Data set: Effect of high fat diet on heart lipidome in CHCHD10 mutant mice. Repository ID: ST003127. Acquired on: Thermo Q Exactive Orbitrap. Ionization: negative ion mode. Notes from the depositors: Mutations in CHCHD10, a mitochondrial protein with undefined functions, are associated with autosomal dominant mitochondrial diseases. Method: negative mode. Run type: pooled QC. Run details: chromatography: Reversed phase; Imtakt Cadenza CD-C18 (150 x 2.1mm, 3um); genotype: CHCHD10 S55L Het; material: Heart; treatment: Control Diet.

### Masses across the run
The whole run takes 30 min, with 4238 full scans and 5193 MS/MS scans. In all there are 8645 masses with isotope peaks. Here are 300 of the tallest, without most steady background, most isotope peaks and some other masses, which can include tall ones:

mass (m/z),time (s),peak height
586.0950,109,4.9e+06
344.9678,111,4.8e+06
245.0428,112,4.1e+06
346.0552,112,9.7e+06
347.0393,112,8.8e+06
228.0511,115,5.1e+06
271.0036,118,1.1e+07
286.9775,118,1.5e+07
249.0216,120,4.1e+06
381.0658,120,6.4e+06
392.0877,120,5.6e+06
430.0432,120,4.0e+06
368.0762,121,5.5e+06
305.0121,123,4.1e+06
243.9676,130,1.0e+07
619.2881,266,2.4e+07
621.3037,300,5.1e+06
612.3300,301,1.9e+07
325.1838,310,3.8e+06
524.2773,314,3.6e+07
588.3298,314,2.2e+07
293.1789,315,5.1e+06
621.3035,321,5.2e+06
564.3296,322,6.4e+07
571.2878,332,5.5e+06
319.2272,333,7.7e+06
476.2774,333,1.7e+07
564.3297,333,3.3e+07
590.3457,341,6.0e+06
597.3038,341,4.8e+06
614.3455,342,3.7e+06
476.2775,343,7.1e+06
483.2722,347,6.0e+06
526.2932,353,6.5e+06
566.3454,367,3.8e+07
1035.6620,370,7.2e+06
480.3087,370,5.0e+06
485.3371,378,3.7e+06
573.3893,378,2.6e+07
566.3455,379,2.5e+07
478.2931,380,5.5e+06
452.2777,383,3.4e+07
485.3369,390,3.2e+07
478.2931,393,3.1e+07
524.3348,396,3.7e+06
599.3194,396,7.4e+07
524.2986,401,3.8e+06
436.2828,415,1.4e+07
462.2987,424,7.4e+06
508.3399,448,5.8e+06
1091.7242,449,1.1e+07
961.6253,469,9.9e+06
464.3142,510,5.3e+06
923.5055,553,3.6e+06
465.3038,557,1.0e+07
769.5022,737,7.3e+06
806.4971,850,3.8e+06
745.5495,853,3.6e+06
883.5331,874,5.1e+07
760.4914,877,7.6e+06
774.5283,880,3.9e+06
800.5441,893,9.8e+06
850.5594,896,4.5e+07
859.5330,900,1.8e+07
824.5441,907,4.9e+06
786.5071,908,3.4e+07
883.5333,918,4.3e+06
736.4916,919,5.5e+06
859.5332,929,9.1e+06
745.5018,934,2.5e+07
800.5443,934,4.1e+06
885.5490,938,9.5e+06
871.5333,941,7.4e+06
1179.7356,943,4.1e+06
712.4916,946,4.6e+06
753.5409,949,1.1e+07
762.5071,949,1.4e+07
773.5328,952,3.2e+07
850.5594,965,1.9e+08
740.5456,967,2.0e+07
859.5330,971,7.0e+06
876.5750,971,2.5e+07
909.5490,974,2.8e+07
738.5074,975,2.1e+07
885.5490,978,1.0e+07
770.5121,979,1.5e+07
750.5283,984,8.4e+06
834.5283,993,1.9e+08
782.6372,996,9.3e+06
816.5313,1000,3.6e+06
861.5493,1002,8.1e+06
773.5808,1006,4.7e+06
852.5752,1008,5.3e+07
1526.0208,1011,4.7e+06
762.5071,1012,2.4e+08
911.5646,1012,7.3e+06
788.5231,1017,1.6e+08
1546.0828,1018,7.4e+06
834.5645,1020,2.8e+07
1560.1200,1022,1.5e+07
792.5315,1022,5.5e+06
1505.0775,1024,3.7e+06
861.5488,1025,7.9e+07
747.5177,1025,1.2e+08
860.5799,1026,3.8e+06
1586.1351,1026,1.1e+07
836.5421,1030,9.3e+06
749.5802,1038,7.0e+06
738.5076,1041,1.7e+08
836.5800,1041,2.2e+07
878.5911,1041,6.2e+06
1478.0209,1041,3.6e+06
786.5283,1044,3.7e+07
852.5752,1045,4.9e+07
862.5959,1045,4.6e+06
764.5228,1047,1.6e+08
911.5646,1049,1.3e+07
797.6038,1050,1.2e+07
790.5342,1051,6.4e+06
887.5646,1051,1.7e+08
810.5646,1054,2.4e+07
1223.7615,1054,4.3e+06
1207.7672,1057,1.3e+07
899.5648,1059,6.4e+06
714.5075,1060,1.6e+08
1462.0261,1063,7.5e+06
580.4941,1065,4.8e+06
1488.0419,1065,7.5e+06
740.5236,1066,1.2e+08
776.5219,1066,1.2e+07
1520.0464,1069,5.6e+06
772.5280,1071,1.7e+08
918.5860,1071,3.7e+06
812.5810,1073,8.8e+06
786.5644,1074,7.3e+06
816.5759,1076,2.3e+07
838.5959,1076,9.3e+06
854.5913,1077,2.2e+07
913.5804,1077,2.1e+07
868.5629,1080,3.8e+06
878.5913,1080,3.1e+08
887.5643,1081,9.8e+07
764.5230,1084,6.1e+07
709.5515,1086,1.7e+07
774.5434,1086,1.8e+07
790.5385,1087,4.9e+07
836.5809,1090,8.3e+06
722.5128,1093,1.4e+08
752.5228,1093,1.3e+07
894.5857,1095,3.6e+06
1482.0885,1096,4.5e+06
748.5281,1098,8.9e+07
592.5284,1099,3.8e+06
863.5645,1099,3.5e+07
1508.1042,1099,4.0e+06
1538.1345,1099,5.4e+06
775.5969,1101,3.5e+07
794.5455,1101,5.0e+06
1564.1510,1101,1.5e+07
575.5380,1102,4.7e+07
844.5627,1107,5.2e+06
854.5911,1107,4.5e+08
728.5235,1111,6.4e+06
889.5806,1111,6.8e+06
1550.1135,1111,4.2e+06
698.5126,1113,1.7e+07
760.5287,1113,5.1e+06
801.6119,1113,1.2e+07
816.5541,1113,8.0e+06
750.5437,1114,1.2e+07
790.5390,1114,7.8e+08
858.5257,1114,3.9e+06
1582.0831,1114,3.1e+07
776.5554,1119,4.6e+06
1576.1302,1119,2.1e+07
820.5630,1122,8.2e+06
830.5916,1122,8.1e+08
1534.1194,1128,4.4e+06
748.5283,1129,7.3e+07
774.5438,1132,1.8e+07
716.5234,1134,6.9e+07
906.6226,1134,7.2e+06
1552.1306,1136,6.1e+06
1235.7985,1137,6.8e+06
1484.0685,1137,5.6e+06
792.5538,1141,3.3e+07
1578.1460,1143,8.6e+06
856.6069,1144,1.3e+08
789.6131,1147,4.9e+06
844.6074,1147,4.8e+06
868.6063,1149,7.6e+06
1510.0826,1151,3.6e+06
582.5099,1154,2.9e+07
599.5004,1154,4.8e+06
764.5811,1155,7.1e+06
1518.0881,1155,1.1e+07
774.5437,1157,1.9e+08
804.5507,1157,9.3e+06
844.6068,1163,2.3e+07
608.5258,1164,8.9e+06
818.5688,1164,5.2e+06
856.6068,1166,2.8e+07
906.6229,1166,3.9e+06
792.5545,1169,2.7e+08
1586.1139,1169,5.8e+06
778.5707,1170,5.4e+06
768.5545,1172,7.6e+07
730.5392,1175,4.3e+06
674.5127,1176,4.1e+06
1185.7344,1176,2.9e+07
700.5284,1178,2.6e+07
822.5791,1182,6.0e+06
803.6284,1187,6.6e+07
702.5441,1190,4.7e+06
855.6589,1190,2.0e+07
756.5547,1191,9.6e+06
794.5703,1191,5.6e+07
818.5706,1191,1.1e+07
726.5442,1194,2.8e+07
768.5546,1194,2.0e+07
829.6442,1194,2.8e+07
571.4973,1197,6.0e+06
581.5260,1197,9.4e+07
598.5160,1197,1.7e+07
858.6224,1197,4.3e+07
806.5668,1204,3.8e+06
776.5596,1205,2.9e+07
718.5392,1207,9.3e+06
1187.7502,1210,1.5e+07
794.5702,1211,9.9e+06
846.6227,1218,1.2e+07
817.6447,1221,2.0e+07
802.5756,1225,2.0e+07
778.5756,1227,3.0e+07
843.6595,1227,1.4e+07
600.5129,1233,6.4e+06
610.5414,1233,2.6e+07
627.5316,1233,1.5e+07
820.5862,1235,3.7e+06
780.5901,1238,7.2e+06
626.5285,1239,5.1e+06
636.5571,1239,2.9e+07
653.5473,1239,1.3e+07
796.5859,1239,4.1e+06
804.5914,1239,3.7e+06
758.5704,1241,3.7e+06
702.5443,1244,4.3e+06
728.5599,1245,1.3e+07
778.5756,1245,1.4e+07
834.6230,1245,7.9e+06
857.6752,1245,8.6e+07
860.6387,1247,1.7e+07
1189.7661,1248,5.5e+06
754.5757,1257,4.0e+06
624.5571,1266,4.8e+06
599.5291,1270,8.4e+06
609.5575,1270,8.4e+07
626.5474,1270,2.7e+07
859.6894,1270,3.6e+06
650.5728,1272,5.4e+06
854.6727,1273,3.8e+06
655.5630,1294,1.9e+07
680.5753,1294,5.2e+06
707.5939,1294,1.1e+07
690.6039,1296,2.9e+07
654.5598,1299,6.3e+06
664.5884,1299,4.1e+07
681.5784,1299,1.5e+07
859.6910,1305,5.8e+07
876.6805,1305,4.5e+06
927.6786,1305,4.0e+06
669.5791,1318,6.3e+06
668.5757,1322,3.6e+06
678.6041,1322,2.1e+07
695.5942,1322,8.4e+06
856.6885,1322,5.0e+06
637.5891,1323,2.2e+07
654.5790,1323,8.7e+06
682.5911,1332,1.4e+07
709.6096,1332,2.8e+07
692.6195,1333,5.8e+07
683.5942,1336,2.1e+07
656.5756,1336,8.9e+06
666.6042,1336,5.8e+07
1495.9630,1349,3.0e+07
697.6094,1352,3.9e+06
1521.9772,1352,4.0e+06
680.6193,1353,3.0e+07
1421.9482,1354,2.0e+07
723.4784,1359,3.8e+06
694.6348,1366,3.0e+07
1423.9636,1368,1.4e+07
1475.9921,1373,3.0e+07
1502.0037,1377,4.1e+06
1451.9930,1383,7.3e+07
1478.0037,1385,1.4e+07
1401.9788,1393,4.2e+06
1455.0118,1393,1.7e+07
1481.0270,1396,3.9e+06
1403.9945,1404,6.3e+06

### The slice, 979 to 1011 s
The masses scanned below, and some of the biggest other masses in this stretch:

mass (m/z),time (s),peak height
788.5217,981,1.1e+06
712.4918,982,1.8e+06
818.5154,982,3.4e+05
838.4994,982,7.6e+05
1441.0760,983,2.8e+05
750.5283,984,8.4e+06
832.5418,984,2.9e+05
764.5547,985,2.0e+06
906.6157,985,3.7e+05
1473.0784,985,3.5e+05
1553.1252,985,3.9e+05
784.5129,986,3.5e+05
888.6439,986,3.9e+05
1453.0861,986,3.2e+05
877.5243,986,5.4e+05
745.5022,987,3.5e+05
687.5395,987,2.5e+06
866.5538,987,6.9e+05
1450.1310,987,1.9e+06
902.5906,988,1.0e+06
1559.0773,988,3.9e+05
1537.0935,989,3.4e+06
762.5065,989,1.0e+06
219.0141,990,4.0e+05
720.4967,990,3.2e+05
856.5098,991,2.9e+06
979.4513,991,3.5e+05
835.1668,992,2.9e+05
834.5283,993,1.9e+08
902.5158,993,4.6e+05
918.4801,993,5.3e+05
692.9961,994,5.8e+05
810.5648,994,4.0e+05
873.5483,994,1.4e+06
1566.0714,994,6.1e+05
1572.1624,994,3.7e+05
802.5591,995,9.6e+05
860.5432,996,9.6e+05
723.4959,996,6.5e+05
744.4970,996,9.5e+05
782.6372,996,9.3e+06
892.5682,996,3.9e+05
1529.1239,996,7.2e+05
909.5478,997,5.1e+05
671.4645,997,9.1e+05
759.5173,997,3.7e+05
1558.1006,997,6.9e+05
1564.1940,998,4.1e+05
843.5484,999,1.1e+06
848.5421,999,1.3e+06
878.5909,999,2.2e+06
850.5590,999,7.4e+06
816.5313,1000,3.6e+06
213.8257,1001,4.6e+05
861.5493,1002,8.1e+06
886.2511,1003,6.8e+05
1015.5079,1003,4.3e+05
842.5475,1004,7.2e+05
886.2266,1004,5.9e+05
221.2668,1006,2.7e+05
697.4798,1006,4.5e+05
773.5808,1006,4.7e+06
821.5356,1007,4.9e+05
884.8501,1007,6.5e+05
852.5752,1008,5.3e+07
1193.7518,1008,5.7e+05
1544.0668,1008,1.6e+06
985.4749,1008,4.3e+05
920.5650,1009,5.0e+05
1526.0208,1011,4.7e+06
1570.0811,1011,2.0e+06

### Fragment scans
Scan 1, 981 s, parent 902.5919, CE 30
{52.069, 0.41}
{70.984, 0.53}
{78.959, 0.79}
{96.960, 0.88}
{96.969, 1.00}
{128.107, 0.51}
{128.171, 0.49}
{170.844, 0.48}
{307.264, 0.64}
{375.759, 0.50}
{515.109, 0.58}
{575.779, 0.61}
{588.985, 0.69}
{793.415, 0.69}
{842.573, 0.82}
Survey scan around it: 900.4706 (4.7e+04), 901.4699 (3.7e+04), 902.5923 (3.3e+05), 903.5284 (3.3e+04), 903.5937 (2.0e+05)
Best ion formula, uncertain: C51H85NO10P-. Some main peaks are unassigned, so the spectrum may be mixed.

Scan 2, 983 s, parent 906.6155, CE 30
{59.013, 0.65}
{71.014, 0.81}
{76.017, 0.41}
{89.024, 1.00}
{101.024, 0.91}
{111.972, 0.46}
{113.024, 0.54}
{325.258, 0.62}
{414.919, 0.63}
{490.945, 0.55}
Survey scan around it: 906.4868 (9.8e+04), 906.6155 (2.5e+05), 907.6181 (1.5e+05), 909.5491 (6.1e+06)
Best ion formula, uncertain: C47H88NO15-. (p = 0.81). Likely class: Sphingolipids.
Peaks:
59.013 C2H3O2-
71.014 C3H3O2-
89.024 C3H5O3-
101.024 C4H5O3-
113.024 C5H5O3-

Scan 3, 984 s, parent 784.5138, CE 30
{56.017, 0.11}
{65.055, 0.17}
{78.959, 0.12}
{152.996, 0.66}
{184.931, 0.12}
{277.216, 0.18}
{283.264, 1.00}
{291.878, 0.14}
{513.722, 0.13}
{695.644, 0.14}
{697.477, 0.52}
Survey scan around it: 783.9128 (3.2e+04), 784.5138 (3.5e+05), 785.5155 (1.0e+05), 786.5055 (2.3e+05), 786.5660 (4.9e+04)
PS 18:0_18:3, C42H76NO10P, [M-H]-; phosphatidylserine by its class-specific fragments.
Peaks:
78.959 O3P-
152.996 C3H6O5P-
277.216 C18H29O2-
283.264 C18H35O2-

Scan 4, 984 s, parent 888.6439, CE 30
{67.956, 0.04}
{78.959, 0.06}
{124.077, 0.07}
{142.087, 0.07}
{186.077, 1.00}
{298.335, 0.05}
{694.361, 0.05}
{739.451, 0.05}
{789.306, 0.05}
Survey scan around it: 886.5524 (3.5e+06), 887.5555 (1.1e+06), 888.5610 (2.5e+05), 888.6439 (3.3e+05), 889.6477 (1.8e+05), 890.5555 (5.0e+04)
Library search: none. No formula scored well.

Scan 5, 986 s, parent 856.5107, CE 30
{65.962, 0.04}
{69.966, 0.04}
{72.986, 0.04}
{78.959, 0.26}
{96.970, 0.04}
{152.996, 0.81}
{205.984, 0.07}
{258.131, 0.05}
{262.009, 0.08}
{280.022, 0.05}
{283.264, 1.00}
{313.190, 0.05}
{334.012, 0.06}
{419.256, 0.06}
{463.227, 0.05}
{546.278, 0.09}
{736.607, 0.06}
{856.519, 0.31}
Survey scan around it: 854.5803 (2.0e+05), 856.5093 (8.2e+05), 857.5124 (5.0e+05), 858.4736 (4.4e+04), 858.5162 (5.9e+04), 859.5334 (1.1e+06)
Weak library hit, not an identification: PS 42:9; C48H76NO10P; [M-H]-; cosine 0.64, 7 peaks. No formula scored well.

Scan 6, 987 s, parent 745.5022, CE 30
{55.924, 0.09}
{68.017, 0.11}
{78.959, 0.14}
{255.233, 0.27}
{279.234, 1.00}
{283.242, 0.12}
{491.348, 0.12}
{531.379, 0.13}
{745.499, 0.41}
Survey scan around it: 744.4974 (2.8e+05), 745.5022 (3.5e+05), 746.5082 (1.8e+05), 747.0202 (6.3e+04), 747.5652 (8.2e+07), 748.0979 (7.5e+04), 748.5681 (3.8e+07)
Likely formula C40H75O10P ([M-H]-, ion C40H74O10P-). (p = 0.93). Likely class: Glycerophospholipids.
Peaks:
78.959 O3P-
255.233 C16H31O2-
279.234 C18H31O2-
745.499 C40H74O10P- precursor

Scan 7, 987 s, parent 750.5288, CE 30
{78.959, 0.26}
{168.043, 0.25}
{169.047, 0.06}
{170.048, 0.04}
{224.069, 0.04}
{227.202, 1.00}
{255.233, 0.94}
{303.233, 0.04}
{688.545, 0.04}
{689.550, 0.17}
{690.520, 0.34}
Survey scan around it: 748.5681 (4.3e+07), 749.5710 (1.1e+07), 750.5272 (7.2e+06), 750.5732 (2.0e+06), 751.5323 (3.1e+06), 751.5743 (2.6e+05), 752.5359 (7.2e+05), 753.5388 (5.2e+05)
Likely formula C38H76NO8P ([M+HCOO]-, ion C39H77NO10P-). (p = 0.93). Likely class: Glycerophospholipids.
Peaks:
78.959 O3P-
168.043 C4H11NO4P-
227.202 C14H27O2-
255.233 C16H31O2-
303.233 C20H31O2-

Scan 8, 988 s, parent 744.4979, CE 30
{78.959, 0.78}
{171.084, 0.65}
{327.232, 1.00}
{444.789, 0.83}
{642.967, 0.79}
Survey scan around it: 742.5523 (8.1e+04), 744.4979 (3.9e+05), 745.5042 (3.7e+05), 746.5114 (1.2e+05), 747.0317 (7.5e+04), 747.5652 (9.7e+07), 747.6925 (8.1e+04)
Best ion formula, uncertain: C43H71NO7P-. This scan alone may not settle the call. Some main peaks are unassigned, so the spectrum may be mixed.

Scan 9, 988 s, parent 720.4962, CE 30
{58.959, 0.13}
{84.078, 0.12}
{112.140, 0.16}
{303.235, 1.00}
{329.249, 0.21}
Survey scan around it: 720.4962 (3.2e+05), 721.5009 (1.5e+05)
Best ion formula, uncertain: C41H71NO7P-.

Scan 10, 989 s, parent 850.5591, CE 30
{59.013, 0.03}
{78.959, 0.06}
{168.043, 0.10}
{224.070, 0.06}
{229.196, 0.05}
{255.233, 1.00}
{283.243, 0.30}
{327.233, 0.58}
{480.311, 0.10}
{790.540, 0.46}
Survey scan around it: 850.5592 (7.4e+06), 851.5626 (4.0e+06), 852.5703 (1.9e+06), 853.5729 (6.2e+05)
Fragments are those of a phosphatidylcholine. Mass fits PC 16:0_22:6, C46H80NO8P, as [M+HCOO]-.
Peaks:
78.959 O3P-
168.043 C4H11NO4P-
229.196 C17H25-
255.233 C16H31O2-
283.243 C21H31-
327.233 C22H31O2-
480.311 C30H42NO4-
790.540 C45H77NO8P-

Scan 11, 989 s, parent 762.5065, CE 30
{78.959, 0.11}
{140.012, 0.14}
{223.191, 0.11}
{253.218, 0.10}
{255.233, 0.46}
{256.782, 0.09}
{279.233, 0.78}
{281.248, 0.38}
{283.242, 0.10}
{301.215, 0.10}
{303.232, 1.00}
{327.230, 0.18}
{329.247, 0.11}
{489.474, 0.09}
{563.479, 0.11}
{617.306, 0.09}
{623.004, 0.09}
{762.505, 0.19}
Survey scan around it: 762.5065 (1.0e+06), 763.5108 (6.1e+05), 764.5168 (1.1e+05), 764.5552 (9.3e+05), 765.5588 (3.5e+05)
[M-H]- of PE 18:2_20:4, C43H74NO8P (rule-based lipid annotation). Double-bond positions are not determined.
Peaks:
78.959 O3P-
140.012 C2H7NO4P-
253.218 C16H29O2-
255.233 C16H31O2-
279.233 C18H31O2-
281.248 C18H33O2-
303.232 C20H31O2-
327.230 C15H36O5P-
762.505 C43H73NO8P- precursor

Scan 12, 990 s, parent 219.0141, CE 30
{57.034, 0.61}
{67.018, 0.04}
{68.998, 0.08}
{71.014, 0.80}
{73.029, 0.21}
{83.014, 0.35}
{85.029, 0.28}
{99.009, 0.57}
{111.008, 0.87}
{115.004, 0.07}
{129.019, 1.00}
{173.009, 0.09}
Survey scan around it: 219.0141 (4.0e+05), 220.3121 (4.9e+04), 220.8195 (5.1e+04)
Ion formula C7H7O8-; adduct and structure open. (p = 0.99).
Peaks:
57.034 C3H5O-
67.018 C4H3O-
68.998 C3HO2-
71.014 C3H3O2-
73.029 C3H5O2-
83.014 C4H3O2-
85.029 C4H5O2-
99.009 C4H3O3-
111.008 C5H3O3-
115.004 C4H3O4-
129.019 C5H5O4-
173.009 C6H5O6-

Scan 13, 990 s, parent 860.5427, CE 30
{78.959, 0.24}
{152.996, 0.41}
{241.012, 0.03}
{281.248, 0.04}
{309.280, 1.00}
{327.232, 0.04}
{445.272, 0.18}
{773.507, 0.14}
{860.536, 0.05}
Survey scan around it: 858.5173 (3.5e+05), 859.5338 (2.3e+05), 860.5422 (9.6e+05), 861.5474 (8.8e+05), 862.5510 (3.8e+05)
The fragments point to phosphatidylserine: PS 20:1_22:6, C48H80NO10P, [M-H]-.
Peaks:
78.959 O3P-
152.996 C3H6O5P-
281.248 C18H33O2-
309.280 C20H37O2-
327.232 C22H31O2-
445.272 C23H42O6P-
860.536 C48H79NO10P- precursor

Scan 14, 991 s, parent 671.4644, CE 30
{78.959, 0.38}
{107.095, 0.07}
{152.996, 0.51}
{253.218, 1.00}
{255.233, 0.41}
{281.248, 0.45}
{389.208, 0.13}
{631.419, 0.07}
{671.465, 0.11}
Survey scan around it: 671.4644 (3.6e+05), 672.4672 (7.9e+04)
Level 3: PA 16:1_18:1 | C37H69O8P | [M-H]-.
Peaks:
78.959 O3P-
152.996 C3H6O5P-
253.218 C16H29O2-
255.233 C16H31O2-
281.248 C18H33O2-
389.208 C19H34O6P-
671.465 C37H68O8P- precursor

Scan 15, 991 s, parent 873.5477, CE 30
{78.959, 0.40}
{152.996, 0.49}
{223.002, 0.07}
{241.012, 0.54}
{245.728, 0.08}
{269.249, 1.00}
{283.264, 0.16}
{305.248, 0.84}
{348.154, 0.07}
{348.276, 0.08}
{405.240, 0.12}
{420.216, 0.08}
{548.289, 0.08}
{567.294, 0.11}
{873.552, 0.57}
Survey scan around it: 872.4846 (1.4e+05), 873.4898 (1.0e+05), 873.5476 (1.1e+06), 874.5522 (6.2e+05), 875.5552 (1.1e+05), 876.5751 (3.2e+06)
Lipid: PI 17:0_20:3 (C46H83O13P, [M-H]-).
Peaks:
78.959 O3P-
152.996 C3H6O5P-
223.002 C6H8O7P-
241.012 C6H10O8P-
269.249 C17H33O2-
283.264 C18H35O2-
305.248 C20H33O2-
405.240 C20H38O6P-
567.294 C26H48O11P-
873.552 C46H82O13P- precursor

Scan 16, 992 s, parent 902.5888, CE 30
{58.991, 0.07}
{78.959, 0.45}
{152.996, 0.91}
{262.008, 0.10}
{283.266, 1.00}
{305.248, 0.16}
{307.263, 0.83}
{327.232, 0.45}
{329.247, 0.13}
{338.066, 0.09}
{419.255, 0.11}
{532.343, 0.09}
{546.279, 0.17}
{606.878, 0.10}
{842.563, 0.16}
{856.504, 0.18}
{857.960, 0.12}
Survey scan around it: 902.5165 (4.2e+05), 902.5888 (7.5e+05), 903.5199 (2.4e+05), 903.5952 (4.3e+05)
Ion formula C51H85NO10P-; adduct and structure open. (p = 0.96). Likely class: Glycerophospholipids. This scan alone may not settle the call.
Peaks:
78.959 O3P-
152.996 C3H6O5P-
305.248 C20H33O2-
307.263 C20H35O2-
327.232 C22H31O2-
329.247 C22H33O2-
338.066 C18H12NO6-
532.343 C34H46NO4-

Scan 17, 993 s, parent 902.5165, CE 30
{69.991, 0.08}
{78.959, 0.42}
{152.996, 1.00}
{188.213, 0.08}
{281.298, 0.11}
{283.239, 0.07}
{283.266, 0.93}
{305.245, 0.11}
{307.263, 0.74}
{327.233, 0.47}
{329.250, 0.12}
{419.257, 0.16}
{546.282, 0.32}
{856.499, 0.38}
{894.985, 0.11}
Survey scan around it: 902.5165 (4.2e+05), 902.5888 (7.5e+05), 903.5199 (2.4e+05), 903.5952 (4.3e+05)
Best ion formula, uncertain: C47H76F3NO10P-. (p = 0.88) Likely class: Glycerophospholipids. Another ion of the same compound would help confirm this. The spectrum may be mixed.
Peaks:
78.959 O3P-
305.245 C18H32F3-
307.263 C20H35O2-
327.233 C22H31O2-
329.250 C19H34FO3-

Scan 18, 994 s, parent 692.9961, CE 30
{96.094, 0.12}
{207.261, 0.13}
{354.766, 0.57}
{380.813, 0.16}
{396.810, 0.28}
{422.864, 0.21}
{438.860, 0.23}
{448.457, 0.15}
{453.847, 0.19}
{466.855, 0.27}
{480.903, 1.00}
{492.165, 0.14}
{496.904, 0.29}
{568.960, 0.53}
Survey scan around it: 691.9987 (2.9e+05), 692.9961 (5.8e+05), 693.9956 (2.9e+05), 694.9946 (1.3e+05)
Likely inorganic or metal-containing ion. (p = 0.80)

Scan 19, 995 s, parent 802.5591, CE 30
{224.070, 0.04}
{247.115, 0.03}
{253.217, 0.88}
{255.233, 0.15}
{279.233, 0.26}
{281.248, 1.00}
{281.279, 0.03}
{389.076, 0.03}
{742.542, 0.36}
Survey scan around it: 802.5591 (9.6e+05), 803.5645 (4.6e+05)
[M+HCOO]- of PC 16:1_18:1, C42H80NO8P (rule-based lipid annotation).
Peaks:
224.070 C7H15NO5P-
253.217 C16H29O2-
255.233 C16H31O2-
279.233 C18H31O2-
281.248 C18H33O2-

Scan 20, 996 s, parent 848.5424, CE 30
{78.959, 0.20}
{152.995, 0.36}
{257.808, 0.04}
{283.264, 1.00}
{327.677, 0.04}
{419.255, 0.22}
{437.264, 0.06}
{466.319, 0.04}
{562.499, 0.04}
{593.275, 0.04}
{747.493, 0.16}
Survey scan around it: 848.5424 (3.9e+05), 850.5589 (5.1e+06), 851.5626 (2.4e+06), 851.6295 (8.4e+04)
Likely formula C47H80NO10P ([M-H]-, ion C47H79NO10P-). (p = 0.84).
Structure candidates for C47H80NO10P [M-H]-, most likely first:
CCC=CCC=CCC=CCC=CCC=CCC=CCCC(=O)OC(COC(=O)CCCCCCCCCCCCCCCCC)COP(=O)(O)OCCNCC(=O)O (13%)
CCC=CCC=CCC=CCC=CCC=CCC=CCCC(=O)OC(COC(=O)CCCCCCCCCCCCCCCCC)COP(=O)(O)OCCC(N)C(=O)O (in silico) (3%)
something else (84%)
Peaks:
78.959 O3P-
152.995 C3H6O5P-
283.264 C18H35O2-
419.255 C21H40O6P-
562.499 C39H64NO-

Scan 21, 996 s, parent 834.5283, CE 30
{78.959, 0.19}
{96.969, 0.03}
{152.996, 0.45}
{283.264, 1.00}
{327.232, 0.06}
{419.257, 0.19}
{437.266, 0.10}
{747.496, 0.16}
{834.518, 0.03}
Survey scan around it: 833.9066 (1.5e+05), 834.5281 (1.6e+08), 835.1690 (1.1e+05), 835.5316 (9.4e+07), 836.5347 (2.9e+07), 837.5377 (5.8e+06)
Level 3: PS 18:0_22:6 | C46H78NO10P | [M-H]-. Double-bond positions are not determined.
Peaks:
78.959 O3P-
152.996 C3H6O5P-
283.264 C18H35O2-
327.232 C22H31O2-
419.257 C21H40O6P-
437.266 C21H42O7P-
747.496 C43H72O8P-

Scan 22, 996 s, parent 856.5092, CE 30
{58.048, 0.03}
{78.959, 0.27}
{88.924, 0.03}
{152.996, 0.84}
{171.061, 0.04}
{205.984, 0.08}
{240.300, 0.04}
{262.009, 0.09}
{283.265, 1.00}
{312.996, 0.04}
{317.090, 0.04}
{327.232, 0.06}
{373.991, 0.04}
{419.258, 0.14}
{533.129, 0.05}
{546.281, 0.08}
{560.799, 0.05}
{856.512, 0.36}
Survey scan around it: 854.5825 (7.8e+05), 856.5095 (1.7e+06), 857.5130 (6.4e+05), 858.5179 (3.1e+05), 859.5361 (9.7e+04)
Elutes with scan 21, and together they fit one molecule, C46H78NO10P, as [M-H]- there and [M+Na-2H]- here. Lipid PS 40:6 (C46H78NO10P, [M+Na-2H]-); chains and positions are not fixed. Another ion of the same compound would help confirm this. (p = 0.93).
Peaks:
78.959 O3P-
205.984 C3H6NNaO6P-
262.009 C6H10NNaO7P-
283.265 C18H35O2-
327.232 C22H31O2-
419.258 C28H35O3-
546.281 C24H46NNaO9P-
856.512 C46H76NNaO10P- precursor

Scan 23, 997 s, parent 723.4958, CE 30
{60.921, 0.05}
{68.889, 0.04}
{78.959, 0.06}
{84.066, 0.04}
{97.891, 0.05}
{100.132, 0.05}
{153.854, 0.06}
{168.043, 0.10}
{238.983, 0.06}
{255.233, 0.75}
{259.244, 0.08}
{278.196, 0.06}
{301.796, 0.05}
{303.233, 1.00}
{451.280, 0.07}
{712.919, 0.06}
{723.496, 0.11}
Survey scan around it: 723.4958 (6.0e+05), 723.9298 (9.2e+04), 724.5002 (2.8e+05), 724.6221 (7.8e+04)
Likely formula C41H73O8P ([M-H]-, ion C41H72O8P-). (p = 0.96). Likely class: Glycerophospholipids.
Structure candidates for C41H73O8P [M-H]-, most likely first:
CCCCCC=CCC=CCC=CCC=CCCCC(=O)OC(COC(=O)CCCCCCCCCCCCCCC)COP(=O)(O)OCC (45%)
CCC=CCC=CCC=CCCCCCCCC(=O)OC(COC(=O)CCCCCCCC=CCCCCCCCC)COP(=O)(O)OCC (12%)
something else (43%)
Peaks:
78.959 O3P-
255.233 C16H31O2-
303.233 C20H31O2-
723.496 C41H72O8P- precursor

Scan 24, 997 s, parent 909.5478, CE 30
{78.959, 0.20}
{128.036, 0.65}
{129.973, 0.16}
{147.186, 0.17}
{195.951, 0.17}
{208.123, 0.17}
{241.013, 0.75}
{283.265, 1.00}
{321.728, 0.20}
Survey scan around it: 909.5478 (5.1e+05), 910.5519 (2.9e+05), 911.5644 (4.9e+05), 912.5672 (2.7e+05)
A weak lead: PI 40:6, C49H83O13P, [M-H]-. This scan alone may not settle the call. (p = 0.67).
Peaks:
78.959 O3P-
241.013 C6H10O8P-
283.265 C18H35O2-

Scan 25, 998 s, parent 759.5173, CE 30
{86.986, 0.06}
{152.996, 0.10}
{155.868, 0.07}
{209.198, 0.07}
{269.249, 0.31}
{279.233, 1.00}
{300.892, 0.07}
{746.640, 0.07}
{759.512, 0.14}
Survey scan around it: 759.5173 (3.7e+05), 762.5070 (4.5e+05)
phosphatidylglycerol (or its isomer BMP); PG 17:0_18:2; C41H77O10P; [M-H]-.
Peaks:
152.996 C3H6O5P-
269.249 C17H33O2-
279.233 C18H31O2-
759.512 C41H76O10P- precursor

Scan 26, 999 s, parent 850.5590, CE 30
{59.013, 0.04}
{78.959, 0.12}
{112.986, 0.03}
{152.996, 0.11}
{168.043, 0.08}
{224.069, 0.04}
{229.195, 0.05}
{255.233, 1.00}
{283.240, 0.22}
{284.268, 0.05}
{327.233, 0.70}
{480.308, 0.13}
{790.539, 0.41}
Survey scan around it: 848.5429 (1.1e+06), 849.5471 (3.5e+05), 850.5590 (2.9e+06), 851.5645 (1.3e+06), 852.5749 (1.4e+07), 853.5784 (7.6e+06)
phosphatidylcholine; PC 16:0_22:6; C46H80NO8P; [M+HCOO]-. Double-bond positions are not determined.
Peaks:
78.959 O3P-
152.996 C3H6O5P-
168.043 C4H11NO4P-
229.195 C17H25-
255.233 C16H31O2-
327.233 C22H31O2-
480.308 C23H47NO7P-
790.539 C45H77NO8P-

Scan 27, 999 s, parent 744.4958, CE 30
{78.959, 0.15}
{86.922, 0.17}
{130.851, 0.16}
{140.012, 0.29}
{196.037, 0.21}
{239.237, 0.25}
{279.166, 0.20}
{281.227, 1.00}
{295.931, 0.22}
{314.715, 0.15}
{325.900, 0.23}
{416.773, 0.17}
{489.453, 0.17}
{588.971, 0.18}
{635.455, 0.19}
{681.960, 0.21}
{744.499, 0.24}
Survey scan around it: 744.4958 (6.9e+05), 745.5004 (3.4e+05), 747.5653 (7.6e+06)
Ion formula C43H71NO7P-; adduct and structure open. This scan alone may not settle the call.

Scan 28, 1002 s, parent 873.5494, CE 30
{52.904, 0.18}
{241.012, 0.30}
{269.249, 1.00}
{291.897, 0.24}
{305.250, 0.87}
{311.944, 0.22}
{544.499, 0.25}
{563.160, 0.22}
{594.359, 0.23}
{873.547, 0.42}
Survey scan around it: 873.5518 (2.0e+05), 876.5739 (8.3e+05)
phosphatidylinositol; PI 17:0_20:3; C46H83O13P; [M-H]-. Chain lengths come from the fragments; sn-positions and double-bond positions are open.
Peaks:
241.012 C6H10O8P-
269.249 C17H33O2-
873.547 C46H82O13P- precursor

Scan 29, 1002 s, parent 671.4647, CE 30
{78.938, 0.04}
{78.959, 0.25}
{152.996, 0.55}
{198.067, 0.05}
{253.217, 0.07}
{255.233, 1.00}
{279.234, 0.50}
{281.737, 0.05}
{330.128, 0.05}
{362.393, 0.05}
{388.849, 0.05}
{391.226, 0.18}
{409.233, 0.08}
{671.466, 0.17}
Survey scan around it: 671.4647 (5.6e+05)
The fragments point to phosphatidic acid: PA 16:0_18:2, C37H69O8P, [M-H]-.
Peaks:
78.959 O3P-
152.996 C3H6O5P-
253.217 C16H29O2-
255.233 C16H31O2-
279.234 C18H31O2-
391.226 C19H36O6P-
671.466 C37H68O8P- precursor

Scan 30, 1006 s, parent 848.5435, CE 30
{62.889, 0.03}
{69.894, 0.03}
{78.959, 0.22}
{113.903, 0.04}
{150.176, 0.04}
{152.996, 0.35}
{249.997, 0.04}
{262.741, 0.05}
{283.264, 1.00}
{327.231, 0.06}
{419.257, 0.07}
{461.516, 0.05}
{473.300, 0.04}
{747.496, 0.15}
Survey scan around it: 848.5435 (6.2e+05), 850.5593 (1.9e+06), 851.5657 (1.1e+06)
Likely formula C47H80NO10P ([M-H]-, ion C47H79NO10P-). (p = 0.82).
Structure candidates for C47H80NO10P [M-H]-, most likely first:
CCC=CCC=CCC=CCC=CCC=CCC=CCCC(=O)OC(COC(=O)CCCCCCCCCCCCCCCCC)COP(=O)(O)OCCNCC(=O)O (13%)
CCC=CCC=CCC=CCC=CCC=CCC=CCCC(=O)OC(COC(=O)CCCCCCCCCCCCCCCCC)COP(=O)(O)OCCC(N)C(=O)O (in silico) (3%)
something else (84%)
Peaks:
78.959 O3P-
152.996 C3H6O5P-
249.997 C3H9NO10P-
283.264 C18H35O2-
327.231 C15H36O5P-
419.257 C21H40O6P-
747.496 C43H72O8P-

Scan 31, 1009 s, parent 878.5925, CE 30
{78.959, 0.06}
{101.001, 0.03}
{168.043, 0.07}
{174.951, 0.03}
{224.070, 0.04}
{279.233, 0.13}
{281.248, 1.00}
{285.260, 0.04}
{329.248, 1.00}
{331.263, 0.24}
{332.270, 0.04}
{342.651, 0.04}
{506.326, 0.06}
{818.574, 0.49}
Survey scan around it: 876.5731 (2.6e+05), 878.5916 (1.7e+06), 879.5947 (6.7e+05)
Lipid: PC 18:1_22:5 (C48H84NO8P, [M+HCOO]-).
Peaks:
78.959 O3P-
168.043 C4H11NO4P-
279.233 C18H31O2-
281.248 C18H33O2-
329.248 C22H33O2-
506.326 C25H49NO7P-

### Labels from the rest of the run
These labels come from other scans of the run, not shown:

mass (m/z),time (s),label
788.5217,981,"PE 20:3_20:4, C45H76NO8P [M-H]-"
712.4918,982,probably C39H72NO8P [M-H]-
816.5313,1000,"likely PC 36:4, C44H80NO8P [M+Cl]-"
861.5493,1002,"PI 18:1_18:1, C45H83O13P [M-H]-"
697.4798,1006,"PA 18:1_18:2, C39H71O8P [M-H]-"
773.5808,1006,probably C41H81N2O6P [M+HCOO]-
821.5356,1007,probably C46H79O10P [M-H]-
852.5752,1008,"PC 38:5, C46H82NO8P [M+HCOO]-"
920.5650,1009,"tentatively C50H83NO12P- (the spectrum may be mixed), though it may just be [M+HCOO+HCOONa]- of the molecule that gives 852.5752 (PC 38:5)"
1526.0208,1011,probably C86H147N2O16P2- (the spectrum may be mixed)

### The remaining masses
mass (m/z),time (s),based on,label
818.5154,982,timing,probably [M+HCOO+HCOONa]- of the molecule that gives 750.5283 (C38H76NO8P)
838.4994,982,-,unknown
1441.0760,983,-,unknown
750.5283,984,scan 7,probably C38H76NO8P [M+HCOO]-
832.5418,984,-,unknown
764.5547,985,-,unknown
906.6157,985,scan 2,tentatively C47H88NO15-
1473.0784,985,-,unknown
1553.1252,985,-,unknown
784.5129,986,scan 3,"PS 18:0_18:3, C42H76NO10P [M-H]-"
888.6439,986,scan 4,unknown
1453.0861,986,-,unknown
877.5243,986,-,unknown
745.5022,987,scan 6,probably C40H75O10P [M-H]-
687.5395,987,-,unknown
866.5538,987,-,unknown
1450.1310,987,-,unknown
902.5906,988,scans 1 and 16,tentatively C51H85NO10P- (the spectrum may be mixed)
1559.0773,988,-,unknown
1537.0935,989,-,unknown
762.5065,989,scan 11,"PE 18:2_20:4, C43H74NO8P [M-H]-"
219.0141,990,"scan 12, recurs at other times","C7H7O8- (perhaps background, or a peak's tail)"
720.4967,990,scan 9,tentatively C41H71NO7P-
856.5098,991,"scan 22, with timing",probably [M+Na-2H]- of the molecule that gives 834.5283 (PS 18:0_22:6)
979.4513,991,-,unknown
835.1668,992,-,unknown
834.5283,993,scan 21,"PS 18:0_22:6, C46H78NO10P [M-H]-"
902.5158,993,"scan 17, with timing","tentatively C47H76F3NO10P- (the spectrum may be mixed), though it may just be [M-H+HCOONa]- of the molecule that gives 834.5283 (PS 18:0_22:6)"
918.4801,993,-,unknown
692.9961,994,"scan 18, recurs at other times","probably an inorganic or metal-containing ion (perhaps background, or a peak's tail)"
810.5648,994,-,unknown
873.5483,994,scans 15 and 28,"PI 17:0_20:3, C46H83O13P [M-H]-"
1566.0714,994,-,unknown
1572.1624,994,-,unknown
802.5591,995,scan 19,"PC 16:1_18:1, C42H80NO8P [M+HCOO]-"
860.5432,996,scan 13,"PS 20:1_22:6, C48H80NO10P [M-H]-"
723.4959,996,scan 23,probably C41H73O8P [M-H]-
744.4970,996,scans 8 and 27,tentatively C43H71NO7P- (the spectrum may be mixed)
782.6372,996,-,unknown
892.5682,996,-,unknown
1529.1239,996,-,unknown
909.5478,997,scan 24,"tentatively PI 40:6, C49H83O13P [M-H]-"
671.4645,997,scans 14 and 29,"PA 16:1_18:1, C37H69O8P [M-H]-"
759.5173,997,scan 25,"PG 17:0_18:2 or its isomer BMP, C41H77O10P [M-H]-"
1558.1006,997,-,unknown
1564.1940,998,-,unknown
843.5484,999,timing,probably [M+NO3]- of the molecule that gives 816.5313 (likely PC 36:4)
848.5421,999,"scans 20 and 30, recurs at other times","probably C47H80NO10P [M-H]- (perhaps background, or a peak's tail)"
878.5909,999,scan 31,"PC 18:1_22:5, C48H84NO8P [M+HCOO]-"
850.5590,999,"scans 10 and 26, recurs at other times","PC 16:0_22:6, C46H80NO8P [M+HCOO]- (perhaps background, or a peak's tail)"
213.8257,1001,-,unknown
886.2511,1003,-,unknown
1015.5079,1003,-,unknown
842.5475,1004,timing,probably [M+Cl]- of the molecule that gives 852.5752 (PC 38:5)
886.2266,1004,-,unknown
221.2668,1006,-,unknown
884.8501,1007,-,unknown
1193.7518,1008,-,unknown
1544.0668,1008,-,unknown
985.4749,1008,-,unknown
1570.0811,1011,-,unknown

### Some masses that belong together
- At 984 s, 2 masses probably come from one molecule, C38H76NO8P: 750.5283 [M+HCOO]- and 818.5154 [M+HCOO+HCOONa]-.
- At 993 s, 2 masses probably come from one molecule, PS 18:0_22:6 (C46H78NO10P): 834.5283 [M-H]- and 856.5098 [M+Na-2H]-.
- At 1000 s, 2 masses probably come from one molecule, likely PC 36:4 (C44H80NO8P): 816.5313 [M+Cl]- and 843.5484 [M+NO3]-.
- At 1008 s, 2 masses probably come from one molecule, PC 38:5 (C46H82NO8P): 852.5752 [M+HCOO]- and 842.5475 [M+Cl]-.